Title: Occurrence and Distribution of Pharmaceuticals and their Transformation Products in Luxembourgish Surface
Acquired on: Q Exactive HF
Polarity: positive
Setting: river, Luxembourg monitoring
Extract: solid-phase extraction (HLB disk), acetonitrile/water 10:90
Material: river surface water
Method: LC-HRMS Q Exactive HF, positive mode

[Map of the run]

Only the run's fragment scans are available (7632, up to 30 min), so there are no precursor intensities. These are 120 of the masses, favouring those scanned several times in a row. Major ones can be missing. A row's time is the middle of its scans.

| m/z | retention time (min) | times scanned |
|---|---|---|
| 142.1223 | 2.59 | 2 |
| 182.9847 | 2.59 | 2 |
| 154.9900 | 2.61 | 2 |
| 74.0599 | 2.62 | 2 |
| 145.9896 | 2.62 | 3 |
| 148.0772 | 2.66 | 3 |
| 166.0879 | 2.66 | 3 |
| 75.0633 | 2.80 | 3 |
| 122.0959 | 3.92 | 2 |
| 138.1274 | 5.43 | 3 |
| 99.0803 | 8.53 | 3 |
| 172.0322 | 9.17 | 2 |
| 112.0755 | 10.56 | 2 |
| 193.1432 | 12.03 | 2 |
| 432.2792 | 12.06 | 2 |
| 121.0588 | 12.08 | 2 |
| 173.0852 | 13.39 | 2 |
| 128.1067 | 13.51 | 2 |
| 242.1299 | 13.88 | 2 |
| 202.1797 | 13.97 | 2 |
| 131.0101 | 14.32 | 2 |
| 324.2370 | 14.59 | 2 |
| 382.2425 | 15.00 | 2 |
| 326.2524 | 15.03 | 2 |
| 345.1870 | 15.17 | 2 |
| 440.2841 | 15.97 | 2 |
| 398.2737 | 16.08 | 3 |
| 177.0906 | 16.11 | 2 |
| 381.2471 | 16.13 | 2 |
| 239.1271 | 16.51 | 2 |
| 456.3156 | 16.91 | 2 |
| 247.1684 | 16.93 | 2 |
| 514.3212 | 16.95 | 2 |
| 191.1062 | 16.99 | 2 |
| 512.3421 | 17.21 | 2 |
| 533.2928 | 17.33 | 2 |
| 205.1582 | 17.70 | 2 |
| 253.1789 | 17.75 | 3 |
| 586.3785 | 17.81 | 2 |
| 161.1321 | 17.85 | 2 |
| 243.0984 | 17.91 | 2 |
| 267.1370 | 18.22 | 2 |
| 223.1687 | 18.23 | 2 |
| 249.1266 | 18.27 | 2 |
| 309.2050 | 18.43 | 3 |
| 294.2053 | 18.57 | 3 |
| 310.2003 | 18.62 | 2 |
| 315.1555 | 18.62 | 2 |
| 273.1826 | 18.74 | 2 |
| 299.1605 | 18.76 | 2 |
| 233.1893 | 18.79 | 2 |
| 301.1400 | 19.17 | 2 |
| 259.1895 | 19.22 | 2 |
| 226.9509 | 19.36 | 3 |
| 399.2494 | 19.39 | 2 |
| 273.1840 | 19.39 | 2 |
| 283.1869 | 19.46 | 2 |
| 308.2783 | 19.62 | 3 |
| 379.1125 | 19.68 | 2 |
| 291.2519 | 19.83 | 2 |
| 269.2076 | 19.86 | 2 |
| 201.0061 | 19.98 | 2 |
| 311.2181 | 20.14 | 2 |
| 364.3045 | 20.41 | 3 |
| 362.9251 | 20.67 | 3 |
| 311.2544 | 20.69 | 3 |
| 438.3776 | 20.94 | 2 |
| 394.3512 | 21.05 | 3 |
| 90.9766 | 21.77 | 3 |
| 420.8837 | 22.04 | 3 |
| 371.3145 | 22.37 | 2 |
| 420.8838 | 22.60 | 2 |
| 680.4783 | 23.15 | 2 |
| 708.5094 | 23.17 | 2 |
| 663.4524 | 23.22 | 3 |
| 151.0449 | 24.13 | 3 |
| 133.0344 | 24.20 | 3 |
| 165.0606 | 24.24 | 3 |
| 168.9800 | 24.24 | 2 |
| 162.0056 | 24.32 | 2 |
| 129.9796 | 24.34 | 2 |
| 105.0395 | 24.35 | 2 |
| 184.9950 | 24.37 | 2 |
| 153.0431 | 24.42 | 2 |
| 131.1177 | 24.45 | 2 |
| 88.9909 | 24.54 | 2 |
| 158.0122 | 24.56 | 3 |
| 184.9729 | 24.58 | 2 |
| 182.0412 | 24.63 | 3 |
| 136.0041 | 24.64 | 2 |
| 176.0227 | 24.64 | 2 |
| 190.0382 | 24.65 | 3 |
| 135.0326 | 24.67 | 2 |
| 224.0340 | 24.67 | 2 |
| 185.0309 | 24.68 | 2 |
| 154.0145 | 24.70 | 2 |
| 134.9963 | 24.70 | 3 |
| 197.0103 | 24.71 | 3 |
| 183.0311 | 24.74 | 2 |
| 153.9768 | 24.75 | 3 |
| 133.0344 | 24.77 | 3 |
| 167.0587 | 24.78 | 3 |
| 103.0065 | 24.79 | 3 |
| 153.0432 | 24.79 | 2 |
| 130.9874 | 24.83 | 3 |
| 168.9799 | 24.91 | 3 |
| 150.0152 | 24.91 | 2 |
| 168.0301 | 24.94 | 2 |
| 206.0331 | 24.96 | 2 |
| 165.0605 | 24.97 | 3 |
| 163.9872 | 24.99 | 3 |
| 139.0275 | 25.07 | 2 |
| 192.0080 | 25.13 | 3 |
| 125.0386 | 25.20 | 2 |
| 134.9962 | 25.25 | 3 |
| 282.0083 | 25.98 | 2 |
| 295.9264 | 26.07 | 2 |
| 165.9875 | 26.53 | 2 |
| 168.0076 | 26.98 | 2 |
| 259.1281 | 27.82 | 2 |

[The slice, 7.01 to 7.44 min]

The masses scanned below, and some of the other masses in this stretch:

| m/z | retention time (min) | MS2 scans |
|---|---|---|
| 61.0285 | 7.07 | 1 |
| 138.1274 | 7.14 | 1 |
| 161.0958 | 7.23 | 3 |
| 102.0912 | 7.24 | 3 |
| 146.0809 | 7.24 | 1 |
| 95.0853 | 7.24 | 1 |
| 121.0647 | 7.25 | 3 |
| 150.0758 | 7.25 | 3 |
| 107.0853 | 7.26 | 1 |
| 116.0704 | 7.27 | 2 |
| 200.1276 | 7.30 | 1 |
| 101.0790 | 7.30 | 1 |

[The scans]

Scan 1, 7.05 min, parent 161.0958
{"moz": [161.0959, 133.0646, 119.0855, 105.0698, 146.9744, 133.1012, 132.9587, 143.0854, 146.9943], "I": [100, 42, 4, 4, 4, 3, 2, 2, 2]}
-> Ion formula C11H13O+; adduct and structure open.

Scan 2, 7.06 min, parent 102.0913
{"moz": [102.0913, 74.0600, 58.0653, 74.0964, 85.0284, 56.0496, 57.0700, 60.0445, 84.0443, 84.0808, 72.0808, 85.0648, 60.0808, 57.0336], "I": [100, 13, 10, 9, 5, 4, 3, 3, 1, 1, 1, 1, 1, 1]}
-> Ion formula C5H12NO+; adduct and structure open.

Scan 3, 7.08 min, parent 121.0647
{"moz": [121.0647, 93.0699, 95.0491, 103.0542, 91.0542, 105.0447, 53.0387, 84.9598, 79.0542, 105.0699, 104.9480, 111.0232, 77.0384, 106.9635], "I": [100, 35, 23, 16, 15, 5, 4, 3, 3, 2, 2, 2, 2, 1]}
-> Ion formula C8H9O+; adduct and structure open.

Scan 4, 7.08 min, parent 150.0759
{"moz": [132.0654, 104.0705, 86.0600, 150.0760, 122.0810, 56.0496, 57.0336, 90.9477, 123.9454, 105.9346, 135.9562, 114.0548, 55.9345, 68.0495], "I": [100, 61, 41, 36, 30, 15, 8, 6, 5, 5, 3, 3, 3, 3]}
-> C5H12NO4+; most likely C5H11NO4 as [M+H]+. No structure assigned.
Possible structures for C5H11NO4 [M+H]+ (probability):
  N-[1,3-dihydroxy-2-(hydroxymethyl)propan-2-yl]formamide, O=CNC(CO)(CO)CO, p=24%
  N-(2,3,4-trihydroxybutyl)formamide, O=CNCC(O)C(O)CO, p=6%
  none of these, p=70%

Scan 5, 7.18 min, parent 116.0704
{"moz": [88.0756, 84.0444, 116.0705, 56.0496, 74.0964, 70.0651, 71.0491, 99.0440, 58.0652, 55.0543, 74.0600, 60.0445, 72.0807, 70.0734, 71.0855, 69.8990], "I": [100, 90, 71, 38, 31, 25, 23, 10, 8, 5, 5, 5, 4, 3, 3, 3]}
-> Ion formula C5H10NO2+; adduct and structure open.

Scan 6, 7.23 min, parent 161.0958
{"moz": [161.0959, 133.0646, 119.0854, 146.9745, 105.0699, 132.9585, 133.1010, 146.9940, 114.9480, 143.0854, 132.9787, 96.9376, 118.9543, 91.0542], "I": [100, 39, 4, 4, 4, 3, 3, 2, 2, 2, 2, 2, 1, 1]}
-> Ion formula C11H13O+; adduct and structure open.

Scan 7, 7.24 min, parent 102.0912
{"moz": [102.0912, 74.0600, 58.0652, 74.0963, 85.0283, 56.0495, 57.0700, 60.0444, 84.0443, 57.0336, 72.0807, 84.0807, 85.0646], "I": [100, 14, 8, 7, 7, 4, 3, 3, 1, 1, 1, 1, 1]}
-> Ion formula C5H12NO+; adduct and structure open.

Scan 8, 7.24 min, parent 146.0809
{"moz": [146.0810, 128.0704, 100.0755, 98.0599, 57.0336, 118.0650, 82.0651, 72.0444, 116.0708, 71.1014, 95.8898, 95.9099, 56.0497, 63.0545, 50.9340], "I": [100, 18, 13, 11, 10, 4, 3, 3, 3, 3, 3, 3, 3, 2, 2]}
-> C6H12NO3+; most likely C6H11NO3 as [M+H]+. No structure assigned.
Possible structures for C6H11NO3 [M+H]+ (probability):
  OCC12COCN1COC2, p=8%
  2-(hydroxymethyl)-5-methyl-3,4-dihydro-2H-pyrrole-3,4-diol, CC1=NC(CO)C(O)C1O, p=4%
  none of these, p=88%

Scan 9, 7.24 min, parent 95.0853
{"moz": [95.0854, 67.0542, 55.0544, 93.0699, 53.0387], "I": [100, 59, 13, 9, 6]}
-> Ion formula C7H11+; adduct and structure open.

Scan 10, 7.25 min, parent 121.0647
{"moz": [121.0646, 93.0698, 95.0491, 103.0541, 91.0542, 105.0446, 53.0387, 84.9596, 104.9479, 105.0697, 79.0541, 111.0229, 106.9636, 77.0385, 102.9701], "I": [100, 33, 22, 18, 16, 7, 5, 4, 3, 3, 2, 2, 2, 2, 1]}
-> Ion formula C8H9O+; adduct and structure open.

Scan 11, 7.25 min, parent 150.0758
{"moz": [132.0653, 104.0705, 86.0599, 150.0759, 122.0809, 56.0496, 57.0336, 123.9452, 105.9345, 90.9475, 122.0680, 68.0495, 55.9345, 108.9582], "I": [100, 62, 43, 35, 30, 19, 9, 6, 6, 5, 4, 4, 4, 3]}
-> C5H12NO4+; most likely C5H11NO4 as [M+H]+. No structure assigned.
Possible structures for C5H11NO4 [M+H]+ (probability):
  N-[1,3-dihydroxy-2-(hydroxymethyl)propan-2-yl]formamide, O=CNC(CO)(CO)CO, p=24%
  N-(2,3,4-trihydroxybutyl)formamide, O=CNCC(O)C(O)CO, p=6%
  none of these, p=70%

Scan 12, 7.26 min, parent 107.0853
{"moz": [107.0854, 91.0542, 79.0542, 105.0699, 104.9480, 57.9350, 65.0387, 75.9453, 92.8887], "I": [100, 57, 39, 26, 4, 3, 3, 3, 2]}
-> Ion formula C8H11+; adduct and structure open.
Possible structures for C8H12O [M+H-H2O]+ (probability):
  2,5-dimethylcyclohexa-2,4-dien-1-ol, CC1=CC=C(C)C(O)C1, p=7%
  1,5-dimethylcyclohexa-2,4-dien-1-ol, CC1=CC=CC(C)(O)C1, p=6%
  1,4-dimethylcyclohexa-2,4-dien-1-ol, CC1=CCC(C)(O)C=C1, p=5%
  none of these, p=82%

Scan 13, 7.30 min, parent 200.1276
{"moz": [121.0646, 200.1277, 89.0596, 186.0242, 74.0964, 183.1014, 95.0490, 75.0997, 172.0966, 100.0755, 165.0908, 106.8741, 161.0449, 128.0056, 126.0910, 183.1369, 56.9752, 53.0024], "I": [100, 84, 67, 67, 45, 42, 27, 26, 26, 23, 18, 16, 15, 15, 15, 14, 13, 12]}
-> Ion formula C10H18NO3+; adduct and structure open. Class: Phenol ethers.

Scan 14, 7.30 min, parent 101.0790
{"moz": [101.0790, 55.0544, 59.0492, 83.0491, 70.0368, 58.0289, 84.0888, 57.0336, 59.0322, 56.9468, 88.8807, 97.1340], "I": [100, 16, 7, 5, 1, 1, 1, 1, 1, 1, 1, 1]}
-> Unknown.

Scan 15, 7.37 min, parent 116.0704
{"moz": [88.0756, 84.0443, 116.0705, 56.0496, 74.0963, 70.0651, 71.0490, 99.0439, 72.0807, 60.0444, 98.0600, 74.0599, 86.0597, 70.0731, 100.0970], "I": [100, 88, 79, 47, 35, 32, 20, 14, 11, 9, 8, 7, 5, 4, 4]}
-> C5H10NO2+; most likely C5H9NO2 as [M+H]+. No structure assigned.

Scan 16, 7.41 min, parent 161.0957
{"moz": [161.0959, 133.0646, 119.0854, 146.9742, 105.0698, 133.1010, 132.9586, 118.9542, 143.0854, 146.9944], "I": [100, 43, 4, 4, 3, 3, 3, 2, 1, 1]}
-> Ion formula C11H13O+; adduct and structure open.

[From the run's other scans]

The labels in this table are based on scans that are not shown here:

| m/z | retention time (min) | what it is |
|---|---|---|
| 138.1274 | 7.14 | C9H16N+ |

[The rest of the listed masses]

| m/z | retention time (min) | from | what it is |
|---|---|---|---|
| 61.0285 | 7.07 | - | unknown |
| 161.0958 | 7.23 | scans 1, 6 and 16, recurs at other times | C11H13O+ (perhaps background, or a peak's tail) |
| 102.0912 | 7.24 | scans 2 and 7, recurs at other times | C5H12NO+ (perhaps background, or a peak's tail) |
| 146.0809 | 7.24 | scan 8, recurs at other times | probably C6H11NO3 [M+H]+ (perhaps background, or a peak's tail) |
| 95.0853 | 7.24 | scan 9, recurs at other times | C7H11+ (perhaps background, or a peak's tail) |
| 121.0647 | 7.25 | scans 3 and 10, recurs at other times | C8H9O+ (perhaps background, or a peak's tail) |
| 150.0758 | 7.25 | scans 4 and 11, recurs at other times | probably C5H11NO4 [M+H]+ (perhaps background, or a peak's tail) |
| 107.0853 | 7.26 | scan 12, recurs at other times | C8H11+ (perhaps background, or a peak's tail) |
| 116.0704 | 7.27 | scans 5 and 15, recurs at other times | probably C5H9NO2 [M+H]+ (perhaps background, or a peak's tail) |
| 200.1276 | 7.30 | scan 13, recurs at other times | C10H18NO3+ (perhaps background, or a peak's tail) |
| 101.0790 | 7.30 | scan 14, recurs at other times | unknown (perhaps background, or a peak's tail) |